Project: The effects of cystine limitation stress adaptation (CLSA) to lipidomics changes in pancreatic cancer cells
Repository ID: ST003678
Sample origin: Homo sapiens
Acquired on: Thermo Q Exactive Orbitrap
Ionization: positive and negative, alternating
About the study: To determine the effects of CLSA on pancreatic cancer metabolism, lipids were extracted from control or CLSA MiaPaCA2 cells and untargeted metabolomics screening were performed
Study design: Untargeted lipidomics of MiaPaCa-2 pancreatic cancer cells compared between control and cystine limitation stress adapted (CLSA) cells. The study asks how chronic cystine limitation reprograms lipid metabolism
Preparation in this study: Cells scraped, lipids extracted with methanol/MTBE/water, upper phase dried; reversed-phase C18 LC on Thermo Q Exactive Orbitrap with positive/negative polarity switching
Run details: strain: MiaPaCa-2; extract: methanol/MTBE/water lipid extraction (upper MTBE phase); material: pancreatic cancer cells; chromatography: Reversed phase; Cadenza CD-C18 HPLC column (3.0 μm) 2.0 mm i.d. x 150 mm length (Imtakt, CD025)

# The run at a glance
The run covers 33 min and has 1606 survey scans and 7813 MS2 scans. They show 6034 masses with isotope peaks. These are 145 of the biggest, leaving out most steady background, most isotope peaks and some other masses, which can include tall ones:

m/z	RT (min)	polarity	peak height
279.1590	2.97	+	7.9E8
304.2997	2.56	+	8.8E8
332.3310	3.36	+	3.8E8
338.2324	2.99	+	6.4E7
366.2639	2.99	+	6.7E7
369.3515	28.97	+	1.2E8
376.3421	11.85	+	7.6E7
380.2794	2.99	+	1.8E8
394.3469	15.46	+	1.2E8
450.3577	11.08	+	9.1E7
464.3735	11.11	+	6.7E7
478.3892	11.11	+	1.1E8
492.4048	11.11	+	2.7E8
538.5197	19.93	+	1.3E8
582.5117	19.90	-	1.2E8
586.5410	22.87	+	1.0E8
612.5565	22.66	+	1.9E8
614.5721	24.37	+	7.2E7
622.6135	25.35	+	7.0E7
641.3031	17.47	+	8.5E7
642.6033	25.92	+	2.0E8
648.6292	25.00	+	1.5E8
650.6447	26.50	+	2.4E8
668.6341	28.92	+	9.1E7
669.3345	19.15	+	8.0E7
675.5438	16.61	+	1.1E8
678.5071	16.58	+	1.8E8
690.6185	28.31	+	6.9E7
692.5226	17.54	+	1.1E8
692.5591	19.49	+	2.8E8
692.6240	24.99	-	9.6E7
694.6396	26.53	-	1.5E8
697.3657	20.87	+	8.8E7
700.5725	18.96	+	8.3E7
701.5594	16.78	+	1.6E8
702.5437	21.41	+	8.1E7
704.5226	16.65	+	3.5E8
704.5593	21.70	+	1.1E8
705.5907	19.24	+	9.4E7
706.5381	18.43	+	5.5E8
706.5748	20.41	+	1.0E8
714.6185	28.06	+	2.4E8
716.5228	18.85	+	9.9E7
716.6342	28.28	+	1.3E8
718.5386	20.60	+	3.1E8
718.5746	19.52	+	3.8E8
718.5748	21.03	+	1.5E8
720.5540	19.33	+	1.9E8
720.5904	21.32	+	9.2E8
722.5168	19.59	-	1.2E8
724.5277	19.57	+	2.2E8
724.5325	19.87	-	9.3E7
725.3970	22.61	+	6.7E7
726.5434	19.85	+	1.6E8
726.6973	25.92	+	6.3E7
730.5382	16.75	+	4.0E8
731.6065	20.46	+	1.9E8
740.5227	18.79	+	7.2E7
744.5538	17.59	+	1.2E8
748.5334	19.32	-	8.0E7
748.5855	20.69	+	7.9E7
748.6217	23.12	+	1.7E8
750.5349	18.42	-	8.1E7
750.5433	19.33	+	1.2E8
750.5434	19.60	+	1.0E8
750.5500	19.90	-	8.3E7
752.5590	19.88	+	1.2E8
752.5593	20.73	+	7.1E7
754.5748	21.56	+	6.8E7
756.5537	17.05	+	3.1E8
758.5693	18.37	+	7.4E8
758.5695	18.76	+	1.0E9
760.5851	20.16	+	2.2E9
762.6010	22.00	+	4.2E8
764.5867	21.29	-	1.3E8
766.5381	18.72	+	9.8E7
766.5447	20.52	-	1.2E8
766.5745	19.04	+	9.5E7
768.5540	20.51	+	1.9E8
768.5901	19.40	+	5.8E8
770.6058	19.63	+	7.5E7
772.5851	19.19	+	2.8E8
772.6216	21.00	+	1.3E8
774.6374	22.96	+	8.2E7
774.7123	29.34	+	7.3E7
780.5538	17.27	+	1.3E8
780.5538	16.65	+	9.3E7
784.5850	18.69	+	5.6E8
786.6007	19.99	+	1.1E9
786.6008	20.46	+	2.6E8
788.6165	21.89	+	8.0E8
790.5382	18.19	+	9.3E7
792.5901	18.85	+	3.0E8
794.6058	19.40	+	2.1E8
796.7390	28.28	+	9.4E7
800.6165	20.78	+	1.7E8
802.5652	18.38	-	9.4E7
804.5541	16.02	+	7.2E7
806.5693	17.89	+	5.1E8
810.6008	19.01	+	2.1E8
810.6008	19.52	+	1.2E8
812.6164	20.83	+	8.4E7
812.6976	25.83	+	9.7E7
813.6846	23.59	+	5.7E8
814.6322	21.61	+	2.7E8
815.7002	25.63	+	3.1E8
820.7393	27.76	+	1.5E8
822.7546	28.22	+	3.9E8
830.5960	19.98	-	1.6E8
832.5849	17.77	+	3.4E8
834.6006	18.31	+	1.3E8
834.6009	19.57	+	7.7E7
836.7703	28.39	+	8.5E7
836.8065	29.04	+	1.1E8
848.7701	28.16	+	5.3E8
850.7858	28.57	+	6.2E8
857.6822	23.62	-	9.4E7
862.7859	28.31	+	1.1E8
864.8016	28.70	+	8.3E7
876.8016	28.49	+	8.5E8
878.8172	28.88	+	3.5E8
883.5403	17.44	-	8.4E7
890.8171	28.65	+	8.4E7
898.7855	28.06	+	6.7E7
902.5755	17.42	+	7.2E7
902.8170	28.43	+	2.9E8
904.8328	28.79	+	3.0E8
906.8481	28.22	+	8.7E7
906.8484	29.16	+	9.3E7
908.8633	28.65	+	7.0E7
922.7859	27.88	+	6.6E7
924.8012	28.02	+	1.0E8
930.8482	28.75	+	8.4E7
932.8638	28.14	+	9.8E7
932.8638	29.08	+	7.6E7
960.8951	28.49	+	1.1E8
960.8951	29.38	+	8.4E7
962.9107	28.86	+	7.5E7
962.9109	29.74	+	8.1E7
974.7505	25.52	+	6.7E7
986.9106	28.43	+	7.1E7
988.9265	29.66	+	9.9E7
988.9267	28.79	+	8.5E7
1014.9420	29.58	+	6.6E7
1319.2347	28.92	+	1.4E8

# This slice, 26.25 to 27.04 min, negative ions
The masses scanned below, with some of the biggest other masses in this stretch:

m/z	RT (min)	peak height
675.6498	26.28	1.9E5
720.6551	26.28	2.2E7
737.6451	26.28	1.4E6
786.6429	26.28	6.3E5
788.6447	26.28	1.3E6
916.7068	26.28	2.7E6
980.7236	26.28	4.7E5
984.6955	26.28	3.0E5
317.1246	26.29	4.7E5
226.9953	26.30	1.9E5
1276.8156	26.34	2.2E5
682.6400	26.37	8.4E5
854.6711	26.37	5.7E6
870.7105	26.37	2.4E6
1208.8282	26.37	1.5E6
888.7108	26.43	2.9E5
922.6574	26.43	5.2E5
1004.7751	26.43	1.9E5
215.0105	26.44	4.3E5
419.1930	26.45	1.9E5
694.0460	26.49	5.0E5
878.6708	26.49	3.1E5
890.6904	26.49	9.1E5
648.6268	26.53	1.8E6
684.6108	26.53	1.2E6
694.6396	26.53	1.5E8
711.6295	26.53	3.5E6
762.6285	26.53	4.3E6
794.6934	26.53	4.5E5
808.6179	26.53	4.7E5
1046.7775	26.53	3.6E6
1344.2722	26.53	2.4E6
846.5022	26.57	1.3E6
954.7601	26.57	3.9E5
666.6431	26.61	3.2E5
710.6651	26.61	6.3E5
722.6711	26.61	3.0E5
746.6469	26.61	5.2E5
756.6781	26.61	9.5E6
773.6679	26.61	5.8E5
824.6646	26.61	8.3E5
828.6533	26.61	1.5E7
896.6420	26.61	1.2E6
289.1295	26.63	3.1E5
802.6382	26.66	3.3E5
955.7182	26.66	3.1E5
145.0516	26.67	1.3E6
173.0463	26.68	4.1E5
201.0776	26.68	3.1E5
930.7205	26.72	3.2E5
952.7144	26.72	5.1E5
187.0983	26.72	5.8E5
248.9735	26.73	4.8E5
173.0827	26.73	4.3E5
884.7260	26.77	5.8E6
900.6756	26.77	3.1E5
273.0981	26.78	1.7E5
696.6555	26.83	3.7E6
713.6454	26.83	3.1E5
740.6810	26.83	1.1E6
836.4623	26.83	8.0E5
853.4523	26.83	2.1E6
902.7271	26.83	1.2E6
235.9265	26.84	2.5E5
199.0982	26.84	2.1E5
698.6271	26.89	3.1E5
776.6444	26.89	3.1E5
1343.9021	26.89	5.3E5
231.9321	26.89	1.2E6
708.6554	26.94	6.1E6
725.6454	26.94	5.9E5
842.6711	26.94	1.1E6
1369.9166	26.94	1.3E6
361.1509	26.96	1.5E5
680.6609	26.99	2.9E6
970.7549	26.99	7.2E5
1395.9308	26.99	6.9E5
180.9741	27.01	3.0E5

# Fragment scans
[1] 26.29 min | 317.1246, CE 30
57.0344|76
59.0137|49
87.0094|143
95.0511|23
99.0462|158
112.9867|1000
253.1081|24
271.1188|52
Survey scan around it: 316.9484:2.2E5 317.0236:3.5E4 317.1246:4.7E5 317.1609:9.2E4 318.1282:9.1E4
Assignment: Best ion formula, uncertain: C14H21O8-. This ion alone may not settle the call.

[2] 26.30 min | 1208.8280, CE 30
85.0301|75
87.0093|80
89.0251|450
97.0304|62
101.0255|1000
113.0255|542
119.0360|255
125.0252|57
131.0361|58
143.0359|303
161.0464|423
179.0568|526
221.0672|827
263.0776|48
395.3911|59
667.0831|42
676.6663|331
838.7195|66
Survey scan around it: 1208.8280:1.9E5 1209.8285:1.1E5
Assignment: Tentatively CCCCCCCCCCCCCC=CC(O)C(COC1OC(COC2OC(CO)C(OC3OC(CO)C(O)C(O)C3O)C(O)C2O)C(O)C(O)C1O)NC(=O)CCCCCCCCCCCCCCCCCCCCCCCCC or a related isomer (C62H117NO18, [M+HCOO]-). Estimated probability 0.52.
Annotated peaks:
  m/z 85.0301 C4H5O2-
  m/z 87.0093 C3H3O3-
  m/z 89.0251 C3H5O3-
  m/z 97.0304 C5H5O2-
  m/z 101.0255 C4H5O3-
  m/z 113.0255 C5H5O3-
  m/z 119.0360 C4H7O4-
  m/z 125.0252 C6H5O3-
  m/z 131.0361 C5H7O4-
  m/z 143.0359 C6H7O4-
  m/z 161.0464 C6H9O5-
  m/z 179.0568 C6H11O6-
  m/z 221.0672 C8H13O7-
  m/z 263.0776 C10H15O8-
  m/z 395.3911 C26H51O2-
Possible structures for C62H117NO18 [M+HCOO]- (probability):
  CCCCCCCCCCCCCC=CC(O)C(COC1OC(COC2OC(CO)C(OC3OC(CO)C(O)C(O)C3O)C(O)C2O)C(O)C(O)C1O)NC(=O)CCCCCCCCCCCCCCCCCCCCCCCCC, p=8%
  Gb3Cer d18:0/26:1, CCCCCCCCC=CCCCCCCCCCCCCCCCC(=O)NC(COC1OC(CO)C(OC2OC(CO)C(OC3OC(CO)C(O)C(O)C3O)C(O)C2O)C(O)C1O)C(O)CCCCCCCCCCCCCCC, p=6%
  iGb3Cer d18:1/26:0, CCCCCCCCCCCCCC=CC(O)C(COC1OC(CO)C(OC2OC(CO)C(O)C(OC3OC(CO)C(O)C(O)C3O)C2O)C(O)C1O)NC(=O)CCCCCCCCCCCCCCCCCCCCCCCCC, p=5%
  not listed, p=81%

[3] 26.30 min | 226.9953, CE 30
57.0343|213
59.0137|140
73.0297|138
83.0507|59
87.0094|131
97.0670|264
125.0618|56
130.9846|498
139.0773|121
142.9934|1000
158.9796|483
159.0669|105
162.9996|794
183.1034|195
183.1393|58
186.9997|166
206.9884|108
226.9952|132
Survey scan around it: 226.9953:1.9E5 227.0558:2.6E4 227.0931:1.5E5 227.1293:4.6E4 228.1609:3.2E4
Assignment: The ion is C5H2F7O2-. The spectrum may be mixed.

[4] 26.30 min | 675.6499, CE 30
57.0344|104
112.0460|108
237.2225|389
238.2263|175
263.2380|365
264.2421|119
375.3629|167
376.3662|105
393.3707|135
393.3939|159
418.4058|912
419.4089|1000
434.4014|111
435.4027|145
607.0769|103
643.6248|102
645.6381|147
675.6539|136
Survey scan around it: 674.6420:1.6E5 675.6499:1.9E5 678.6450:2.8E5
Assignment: Best ion formula, uncertain: C44H84NO3-. The selected precursor is its M+1 isotope peak.

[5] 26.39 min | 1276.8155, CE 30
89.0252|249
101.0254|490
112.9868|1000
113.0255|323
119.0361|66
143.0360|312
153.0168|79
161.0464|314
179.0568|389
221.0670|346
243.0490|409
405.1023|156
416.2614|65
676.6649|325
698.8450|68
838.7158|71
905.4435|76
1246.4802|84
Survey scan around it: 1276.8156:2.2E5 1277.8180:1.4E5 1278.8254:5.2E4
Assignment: Elutes with scan 2, and the two masses fit one molecule, C62H117NO18, as [M+HCOO]- there and [M+HCOO+HCOONa]- here. The ion is then C64H119NNaO22-.
Annotated peaks:
  m/z 89.0252 C3H5O3-
  m/z 101.0254 C4H5O3-
  m/z 113.0255 C5H5O3-
  m/z 143.0360 C6H7O4-
  m/z 153.0168 C5H6NaO4-
  m/z 161.0464 C6H9O5-
  m/z 179.0568 C6H11O6-
  m/z 221.0670 C8H13O7-
  m/z 243.0490 C8H12NaO7-
  m/z 405.1023 C14H22NaO12-
  m/z 416.2614 C28H34NO2-

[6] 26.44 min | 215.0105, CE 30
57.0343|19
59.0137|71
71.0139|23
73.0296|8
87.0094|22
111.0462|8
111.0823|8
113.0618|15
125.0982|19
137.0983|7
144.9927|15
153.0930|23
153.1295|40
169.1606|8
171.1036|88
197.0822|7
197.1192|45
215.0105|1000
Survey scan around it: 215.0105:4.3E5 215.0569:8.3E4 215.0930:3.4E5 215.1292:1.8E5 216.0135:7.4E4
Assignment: Low-mass fragments fit 87.0094 C3H3O3-, 73.0296 C3H5O2-, 71.0139 C3H3O2-, 59.0137 C2H3O2-, 57.0343 C3H5O-. The spectrum may be mixed.

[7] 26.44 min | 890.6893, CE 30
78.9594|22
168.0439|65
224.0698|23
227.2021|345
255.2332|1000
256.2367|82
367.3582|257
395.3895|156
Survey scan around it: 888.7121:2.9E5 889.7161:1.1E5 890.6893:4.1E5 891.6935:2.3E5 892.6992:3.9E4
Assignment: C49H97NO10P-; most likely C48H96NO8P as [M+HCOO]-. No structure assigned. Estimated probability 0.89.
Annotated peaks:
  m/z 168.0439 C4H11NO4P-
  m/z 227.2021 C14H27O2-
  m/z 255.2332 C16H31O2-
  m/z 367.3582 C24H47O2-
  m/z 395.3895 C26H51O2-

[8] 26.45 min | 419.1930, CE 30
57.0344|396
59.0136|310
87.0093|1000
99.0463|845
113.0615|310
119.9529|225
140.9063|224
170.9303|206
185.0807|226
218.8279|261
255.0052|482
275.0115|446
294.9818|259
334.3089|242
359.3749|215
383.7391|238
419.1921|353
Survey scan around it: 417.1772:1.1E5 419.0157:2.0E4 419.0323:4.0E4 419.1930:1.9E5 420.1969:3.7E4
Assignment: Best ion formula, uncertain: C19H31O10-.

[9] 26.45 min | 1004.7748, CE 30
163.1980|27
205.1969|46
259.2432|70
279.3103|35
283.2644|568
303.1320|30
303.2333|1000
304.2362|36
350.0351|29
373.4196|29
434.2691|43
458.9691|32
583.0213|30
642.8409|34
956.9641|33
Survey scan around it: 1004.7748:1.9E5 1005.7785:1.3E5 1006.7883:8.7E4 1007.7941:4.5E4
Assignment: C59H107NO9P-; most likely C59H108NO9P as [M-H]-. No structure assigned. Estimated probability 0.95.
Annotated peaks:
  m/z 205.1969 C15H25-
  m/z 259.2432 C19H31-
  m/z 283.2644 C18H35O2-
  m/z 303.2333 C20H31O2-

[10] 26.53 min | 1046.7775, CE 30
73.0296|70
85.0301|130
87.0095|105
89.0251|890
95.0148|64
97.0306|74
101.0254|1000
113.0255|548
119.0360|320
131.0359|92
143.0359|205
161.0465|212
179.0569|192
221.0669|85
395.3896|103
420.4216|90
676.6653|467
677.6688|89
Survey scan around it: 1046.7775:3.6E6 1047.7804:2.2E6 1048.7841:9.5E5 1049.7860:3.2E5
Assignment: C57H108NO15-; most likely C56H107NO13 as [M+HCOO]-. No structure assigned. Estimated probability 0.93.
Annotated peaks:
  m/z 73.0296 C3H5O2-
  m/z 85.0301 C4H5O2-
  m/z 87.0095 C3H3O3-
  m/z 89.0251 C3H5O3-
  m/z 95.0148 C5H3O2-
  m/z 101.0254 C4H5O3-
  m/z 113.0255 C5H5O3-
  m/z 119.0360 C4H7O4-
  m/z 131.0359 C5H7O4-
  m/z 143.0359 C6H7O4-
  m/z 161.0465 C6H9O5-
  m/z 179.0569 C6H11O6-
  m/z 221.0669 C8H13O7-
  m/z 395.3896 C26H51O2-
  m/z 420.4216 C28H54NO-

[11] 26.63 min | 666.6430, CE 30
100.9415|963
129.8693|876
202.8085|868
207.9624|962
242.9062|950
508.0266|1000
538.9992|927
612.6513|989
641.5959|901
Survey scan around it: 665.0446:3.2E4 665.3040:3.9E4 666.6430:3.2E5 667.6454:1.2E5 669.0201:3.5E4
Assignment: Reads as inorganic or metal-containing ion. Estimated probability 0.65.

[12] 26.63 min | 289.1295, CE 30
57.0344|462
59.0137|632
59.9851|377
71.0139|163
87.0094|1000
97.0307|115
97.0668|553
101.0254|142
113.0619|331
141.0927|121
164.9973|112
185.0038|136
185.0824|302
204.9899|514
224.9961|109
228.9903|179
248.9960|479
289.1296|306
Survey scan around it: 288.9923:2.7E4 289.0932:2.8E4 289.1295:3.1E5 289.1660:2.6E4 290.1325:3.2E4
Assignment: Best ion formula, uncertain: C13H21O7-. Estimated probability 0.72.
Annotated peaks:
  m/z 57.0344 C3H5O-
  m/z 59.0137 C2H3O2-
  m/z 71.0139 C3H3O2-
  m/z 87.0094 C3H3O3-
  m/z 97.0668 C6H9O-
  m/z 101.0254 C4H5O3-
  m/z 141.0927 C8H13O2-
  m/z 185.0824 C9H13O4-
  m/z 289.1296 precursor

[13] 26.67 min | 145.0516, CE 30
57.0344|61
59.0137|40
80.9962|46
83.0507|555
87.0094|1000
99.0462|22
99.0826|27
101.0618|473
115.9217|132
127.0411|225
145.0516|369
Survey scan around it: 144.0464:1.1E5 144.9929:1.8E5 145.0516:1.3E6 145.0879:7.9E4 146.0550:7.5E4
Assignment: Best ion formula, uncertain: C6H9O4-. Estimated probability 0.90.
Annotated peaks:
  m/z 57.0344 C3H5O-
  m/z 83.0507 C5H7O-
  m/z 87.0094 C3H3O3-
  m/z 101.0618 C5H9O2-
  m/z 127.0411 C6H7O3-
  m/z 145.0516 precursor

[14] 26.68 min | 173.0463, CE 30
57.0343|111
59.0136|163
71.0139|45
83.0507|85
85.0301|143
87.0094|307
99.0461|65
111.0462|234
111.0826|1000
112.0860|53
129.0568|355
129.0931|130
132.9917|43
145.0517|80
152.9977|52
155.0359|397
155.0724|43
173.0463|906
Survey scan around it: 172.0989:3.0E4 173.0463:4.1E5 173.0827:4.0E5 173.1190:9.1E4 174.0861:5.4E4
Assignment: The ion is C7H9O5-. Estimated probability 0.91. The spectrum may be mixed.
Annotated peaks:
  m/z 57.0343 C3H5O-
  m/z 59.0136 C2H3O2-
  m/z 71.0139 C3H3O2-
  m/z 83.0507 C5H7O-
  m/z 85.0301 C4H5O2-
  m/z 87.0094 C3H3O3-
  m/z 99.0461 C5H7O2-
  m/z 111.0462 C6H7O2-
  m/z 129.0568 C6H9O3-
  m/z 145.0517 C6H9O4-
  m/z 155.0359 C7H7O4-
  m/z 173.0463 precursor

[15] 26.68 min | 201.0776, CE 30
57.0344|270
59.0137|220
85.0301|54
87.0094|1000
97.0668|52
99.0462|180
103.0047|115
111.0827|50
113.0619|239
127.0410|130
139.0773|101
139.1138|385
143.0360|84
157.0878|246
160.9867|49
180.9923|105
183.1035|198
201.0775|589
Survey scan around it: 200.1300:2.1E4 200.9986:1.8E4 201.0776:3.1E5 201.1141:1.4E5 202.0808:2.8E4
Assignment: Best ion formula, uncertain: C9H13O5-. Estimated probability 0.85.
Annotated peaks:
  m/z 57.0344 C3H5O-
  m/z 59.0137 C2H3O2-
  m/z 85.0301 C4H5O2-
  m/z 87.0094 C3H3O3-
  m/z 97.0668 C6H9O-
  m/z 99.0462 C5H7O2-
  m/z 103.0047 C3H3O4-
  m/z 113.0619 C6H9O2-
  m/z 127.0410 C6H7O3-
  m/z 139.0773 C8H11O2-
  m/z 143.0360 C6H7O4-
  m/z 157.0878 C8H13O3-
  m/z 201.0775 precursor

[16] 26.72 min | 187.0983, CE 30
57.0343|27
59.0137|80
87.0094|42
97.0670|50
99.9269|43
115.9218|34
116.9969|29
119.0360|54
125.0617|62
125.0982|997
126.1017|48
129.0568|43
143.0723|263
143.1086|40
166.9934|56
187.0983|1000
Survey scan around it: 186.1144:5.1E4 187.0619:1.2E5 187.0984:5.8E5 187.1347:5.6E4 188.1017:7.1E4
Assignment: Best ion formula, uncertain: C9H15O4-. The call may need more than this one scan. Estimated probability 0.66.
Annotated peaks:
  m/z 59.0137 C2H3O2-
  m/z 87.0094 C3H3O3-
  m/z 119.0360 C4H7O4-
  m/z 125.0617 C7H9O2-
  m/z 125.0982 C8H13O-
  m/z 129.0568 C6H9O3-
  m/z 143.0723 C7H11O3-
  m/z 143.1086 C8H15O2-
  m/z 187.0983 precursor

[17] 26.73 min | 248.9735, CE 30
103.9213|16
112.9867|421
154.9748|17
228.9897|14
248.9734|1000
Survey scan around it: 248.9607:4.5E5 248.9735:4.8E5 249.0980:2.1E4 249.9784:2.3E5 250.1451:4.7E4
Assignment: Reads as inorganic or metal-containing ion. Estimated probability 0.65. The spectrum may be mixed.

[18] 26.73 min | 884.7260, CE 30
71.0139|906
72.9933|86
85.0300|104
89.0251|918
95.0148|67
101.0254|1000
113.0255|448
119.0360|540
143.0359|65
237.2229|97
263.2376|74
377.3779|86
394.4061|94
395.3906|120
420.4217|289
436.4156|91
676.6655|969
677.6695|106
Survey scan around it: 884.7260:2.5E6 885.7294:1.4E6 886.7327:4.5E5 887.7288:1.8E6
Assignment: Low-mass fragments fit 89.0251 C3H5O3-, 85.0300 C4H5O2-, 72.9933 C2HO3-, 71.0139 C3H3O2-. Commonly read as 89.0251 (lactate), though other structures fit.

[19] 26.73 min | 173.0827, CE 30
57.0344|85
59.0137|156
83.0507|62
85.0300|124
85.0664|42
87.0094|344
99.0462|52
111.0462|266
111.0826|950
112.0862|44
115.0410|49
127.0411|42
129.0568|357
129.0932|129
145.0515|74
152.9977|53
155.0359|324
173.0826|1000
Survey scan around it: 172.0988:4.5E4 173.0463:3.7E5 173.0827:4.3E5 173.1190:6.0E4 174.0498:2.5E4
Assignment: C8H13O4-; most likely C8H14O4 as [M-H]-. No structure assigned. Estimated probability 0.90.
Annotated peaks:
  m/z 57.0344 C3H5O-
  m/z 59.0137 C2H3O2-
  m/z 83.0507 C5H7O-
  m/z 85.0300 C4H5O2-
  m/z 85.0664 C5H9O-
  m/z 87.0094 C3H3O3-
  m/z 99.0462 C5H7O2-
  m/z 111.0462 C6H7O2-
  m/z 111.0826 C7H11O-
  m/z 115.0410 C5H7O3-
  m/z 127.0411 C6H7O3-
  m/z 129.0568 C6H9O3-
  m/z 145.0515 C6H9O4-
  m/z 173.0826 precursor

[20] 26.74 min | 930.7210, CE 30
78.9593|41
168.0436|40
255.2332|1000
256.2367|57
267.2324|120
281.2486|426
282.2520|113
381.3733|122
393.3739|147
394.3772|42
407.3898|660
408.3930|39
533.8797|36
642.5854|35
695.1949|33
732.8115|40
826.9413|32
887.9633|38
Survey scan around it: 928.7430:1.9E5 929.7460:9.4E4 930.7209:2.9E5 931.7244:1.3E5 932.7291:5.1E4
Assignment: C52H101NO10P-; most likely C51H100NO8P as [M+HCOO]-. No structure assigned. A better scan would help confirm this. Estimated probability 0.77.
Annotated peaks:
  m/z 78.9593 O3P-
  m/z 168.0436 C4H11NO4P-
  m/z 255.2332 C16H31O2-
  m/z 267.2324 C17H31O2-
  m/z 281.2486 C18H33O2-
  m/z 381.3733 C25H49O2-
  m/z 393.3739 C26H49O2-
  m/z 407.3898 C27H51O2-

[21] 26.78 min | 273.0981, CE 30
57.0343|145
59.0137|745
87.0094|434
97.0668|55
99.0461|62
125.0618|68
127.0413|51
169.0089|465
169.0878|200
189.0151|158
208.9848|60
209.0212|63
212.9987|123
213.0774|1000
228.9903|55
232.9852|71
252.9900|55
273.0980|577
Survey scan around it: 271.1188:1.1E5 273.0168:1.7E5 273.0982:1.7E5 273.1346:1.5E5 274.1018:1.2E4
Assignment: The ion is C12H17O7-. Estimated probability 0.99.
Annotated peaks:
  m/z 57.0343 C3H5O-
  m/z 59.0137 C2H3O2-
  m/z 87.0094 C3H3O3-
  m/z 97.0668 C6H9O-
  m/z 99.0461 C5H7O2-
  m/z 125.0618 C7H9O2-
  m/z 169.0878 C9H13O3-
  m/z 213.0774 C10H13O5-
  m/z 273.0980 precursor

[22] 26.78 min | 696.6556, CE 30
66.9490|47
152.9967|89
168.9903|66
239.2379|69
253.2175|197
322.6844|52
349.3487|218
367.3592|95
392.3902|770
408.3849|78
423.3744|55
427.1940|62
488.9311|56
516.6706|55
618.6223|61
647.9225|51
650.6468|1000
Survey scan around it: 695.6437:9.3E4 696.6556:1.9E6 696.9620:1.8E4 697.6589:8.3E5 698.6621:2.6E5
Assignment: A weak lead: Cer 42:0;O2, C42H85NO3, [M+HCOO]-. Estimated probability 0.56.
Annotated peaks:
  m/z 239.2379 C16H31O-
  m/z 253.2175 C16H29O2-
  m/z 349.3487 C24H45O-
  m/z 367.3592 C24H47O2-
  m/z 392.3902 C26H50NO-
  m/z 408.3849 C26H50NO2-
  m/z 618.6223 C41H80NO2-
  m/z 650.6468 C42H84NO3-

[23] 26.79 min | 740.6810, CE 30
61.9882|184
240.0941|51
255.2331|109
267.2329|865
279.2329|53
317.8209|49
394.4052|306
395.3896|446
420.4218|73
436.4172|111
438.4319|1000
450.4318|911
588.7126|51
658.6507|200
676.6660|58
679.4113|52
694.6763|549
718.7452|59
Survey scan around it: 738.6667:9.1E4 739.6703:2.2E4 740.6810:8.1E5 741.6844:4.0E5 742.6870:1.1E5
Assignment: Formula only (level 4): ion C45H90NO6-; adduct uncertain.
Annotated peaks:
  m/z 255.2331 C16H31O2-
  m/z 267.2329 C17H31O2-
  m/z 279.2329 C18H31O2-
  m/z 394.4052 C26H52NO-
  m/z 395.3896 C26H51O2-
  m/z 420.4218 C28H54NO-
  m/z 436.4172 C28H54NO2-
  m/z 438.4319 C28H56NO2-
  m/z 450.4318 C29H56NO2-
  m/z 658.6507 C44H84NO2-

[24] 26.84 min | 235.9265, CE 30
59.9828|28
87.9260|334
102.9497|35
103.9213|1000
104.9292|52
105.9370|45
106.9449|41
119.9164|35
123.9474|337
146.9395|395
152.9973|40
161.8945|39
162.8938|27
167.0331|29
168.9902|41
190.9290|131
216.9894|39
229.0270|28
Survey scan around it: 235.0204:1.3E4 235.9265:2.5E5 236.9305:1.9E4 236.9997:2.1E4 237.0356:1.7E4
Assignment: Reads as inorganic or metal-containing ion. Estimated probability 0.80.

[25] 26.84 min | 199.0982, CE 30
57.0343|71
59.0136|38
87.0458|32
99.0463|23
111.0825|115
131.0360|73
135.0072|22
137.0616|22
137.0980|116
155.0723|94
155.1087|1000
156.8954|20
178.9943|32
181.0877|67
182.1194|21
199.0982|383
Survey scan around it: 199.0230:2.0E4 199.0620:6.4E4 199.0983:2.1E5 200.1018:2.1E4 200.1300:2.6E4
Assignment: The ion is C10H15O4-. Estimated probability 1.00.
Annotated peaks:
  m/z 57.0343 C3H5O-
  m/z 111.0825 C7H11O-
  m/z 131.0360 C5H7O4-
  m/z 137.0980 C9H13O-
  m/z 155.0723 C8H11O3-
  m/z 155.1087 C9H15O2-
  m/z 181.0877 C10H13O3-
  m/z 199.0982 precursor

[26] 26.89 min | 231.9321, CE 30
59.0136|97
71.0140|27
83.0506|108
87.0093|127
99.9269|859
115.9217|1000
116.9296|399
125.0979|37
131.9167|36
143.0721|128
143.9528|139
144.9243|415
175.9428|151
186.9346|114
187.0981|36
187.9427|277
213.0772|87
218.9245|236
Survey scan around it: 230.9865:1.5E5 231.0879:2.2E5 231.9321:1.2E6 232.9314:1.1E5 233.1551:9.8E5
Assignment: Reads as inorganic or metal-containing ion. Estimated probability 0.80.

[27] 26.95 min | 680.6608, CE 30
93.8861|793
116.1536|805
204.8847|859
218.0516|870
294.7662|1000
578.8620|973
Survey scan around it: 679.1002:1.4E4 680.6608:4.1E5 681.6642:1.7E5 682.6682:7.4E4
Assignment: Reads as inorganic or metal-containing ion. Estimated probability 0.65.

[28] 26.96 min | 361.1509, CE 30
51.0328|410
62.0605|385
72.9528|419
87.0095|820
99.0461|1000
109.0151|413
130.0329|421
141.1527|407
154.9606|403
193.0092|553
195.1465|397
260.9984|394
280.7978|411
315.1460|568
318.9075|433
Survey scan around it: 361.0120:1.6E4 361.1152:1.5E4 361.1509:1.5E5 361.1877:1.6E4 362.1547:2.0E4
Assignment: Best ion formula, uncertain: C16H25O9-. Much of the strong signal is not assigned to this ion.

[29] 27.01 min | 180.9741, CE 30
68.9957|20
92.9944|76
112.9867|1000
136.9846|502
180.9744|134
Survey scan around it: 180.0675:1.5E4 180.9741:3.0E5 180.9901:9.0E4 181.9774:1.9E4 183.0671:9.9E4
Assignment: Reads as inorganic or metal-containing ion. Estimated probability 0.80.

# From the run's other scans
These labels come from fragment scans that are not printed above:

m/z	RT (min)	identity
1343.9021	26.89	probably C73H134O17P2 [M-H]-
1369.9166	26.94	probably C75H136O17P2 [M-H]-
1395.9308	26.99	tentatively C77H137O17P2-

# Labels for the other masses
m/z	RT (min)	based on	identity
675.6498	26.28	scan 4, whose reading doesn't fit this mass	unknown
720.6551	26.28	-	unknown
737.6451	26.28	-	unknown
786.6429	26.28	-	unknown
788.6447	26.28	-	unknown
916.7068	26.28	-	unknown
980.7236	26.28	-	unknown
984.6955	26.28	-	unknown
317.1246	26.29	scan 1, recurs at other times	tentatively C14H21O8- (perhaps background, or a peak's tail)
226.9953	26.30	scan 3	probably C5H2F7O2- (the spectrum may be mixed)
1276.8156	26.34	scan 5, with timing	probably [M+HCOO+HCOONa]- of the molecule that gives 1208.8282 (C62H117NO18)
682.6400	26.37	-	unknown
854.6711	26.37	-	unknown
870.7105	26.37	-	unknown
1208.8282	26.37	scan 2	tentatively CCCCCCCCCCCCCC=CC(O)C(COC1OC(COC2OC(CO)C(OC3OC(CO)C(O)C(O)C3O)C(O)C2O)C(O)C(O)C1O)NC(=O)CCCCCCCCCCCCCCCCCCCCCCCCC or an isomer, C62H117NO18 [M+HCOO]-
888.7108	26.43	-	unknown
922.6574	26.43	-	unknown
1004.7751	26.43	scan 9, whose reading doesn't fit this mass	unknown
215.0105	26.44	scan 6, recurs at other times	unknown (perhaps background, or a peak's tail)
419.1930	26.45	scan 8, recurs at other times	tentatively C19H31O10- (perhaps background, or a peak's tail)
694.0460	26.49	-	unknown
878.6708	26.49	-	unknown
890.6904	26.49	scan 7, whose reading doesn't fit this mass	unknown
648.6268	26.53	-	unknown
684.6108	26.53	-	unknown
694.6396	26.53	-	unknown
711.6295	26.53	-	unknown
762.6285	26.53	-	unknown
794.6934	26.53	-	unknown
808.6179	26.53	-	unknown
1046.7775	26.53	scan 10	probably C56H107NO13 [M+HCOO]-
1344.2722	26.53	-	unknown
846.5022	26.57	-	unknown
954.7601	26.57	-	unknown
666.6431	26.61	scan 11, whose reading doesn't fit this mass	unknown
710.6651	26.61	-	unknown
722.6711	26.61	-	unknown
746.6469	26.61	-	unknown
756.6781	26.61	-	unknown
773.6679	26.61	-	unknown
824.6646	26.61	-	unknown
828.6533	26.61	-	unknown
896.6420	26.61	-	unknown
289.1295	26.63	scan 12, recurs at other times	tentatively C13H21O7- (perhaps background, or a peak's tail)
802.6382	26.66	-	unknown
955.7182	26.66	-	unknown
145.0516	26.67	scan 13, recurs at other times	tentatively C6H9O4- (perhaps background, or a peak's tail)
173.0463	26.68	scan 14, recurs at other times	C7H9O5- (the spectrum may be mixed) (perhaps background, or a peak's tail)
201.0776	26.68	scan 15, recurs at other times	tentatively C9H13O5- (perhaps background, or a peak's tail)
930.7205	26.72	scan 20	probably C51H100NO8P [M+HCOO]-
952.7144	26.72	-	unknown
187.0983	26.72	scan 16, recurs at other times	tentatively C9H15O4- (perhaps background, or a peak's tail)
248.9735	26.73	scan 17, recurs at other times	probably an inorganic or metal-containing ion (perhaps background, or a peak's tail)
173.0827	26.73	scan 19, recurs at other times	probably C8H14O4 [M-H]- (perhaps background, or a peak's tail)
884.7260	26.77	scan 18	unknown
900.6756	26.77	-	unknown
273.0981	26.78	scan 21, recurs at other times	C12H17O7- (perhaps background, or a peak's tail)
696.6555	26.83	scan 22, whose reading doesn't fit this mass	unknown
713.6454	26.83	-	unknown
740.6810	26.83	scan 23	C45H90NO6-
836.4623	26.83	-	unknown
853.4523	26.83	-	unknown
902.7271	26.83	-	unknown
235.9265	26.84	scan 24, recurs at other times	probably an inorganic or metal-containing ion (perhaps background, or a peak's tail)
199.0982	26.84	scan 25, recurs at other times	C10H15O4- (perhaps background, or a peak's tail)
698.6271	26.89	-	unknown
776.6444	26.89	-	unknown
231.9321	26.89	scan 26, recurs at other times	probably an inorganic or metal-containing ion (perhaps background, or a peak's tail)
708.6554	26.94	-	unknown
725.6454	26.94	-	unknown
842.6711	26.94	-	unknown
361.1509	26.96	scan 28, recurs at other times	tentatively C16H25O9- (the spectrum may be mixed) (perhaps background, or a peak's tail)
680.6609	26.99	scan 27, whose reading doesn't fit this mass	unknown
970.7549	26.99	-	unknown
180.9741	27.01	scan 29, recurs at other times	probably an inorganic or metal-containing ion (perhaps background, or a peak's tail)

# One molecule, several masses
- At 26.37 min, 2 masses probably come from one molecule, tentatively CCCCCCCCCCCCCC=CC(O)C(COC1OC(COC2OC(CO)C(OC3OC(CO)C(O)C(O)C3O)C(O)C2O)C(O)C(O)C1O)NC(=O)CCCCCCCCCCCCCCCCCCCCCCCCC or an isomer (C62H117NO18): 1208.8282 [M+HCOO]- and 1276.8156 [M+HCOO+HCOONa]-.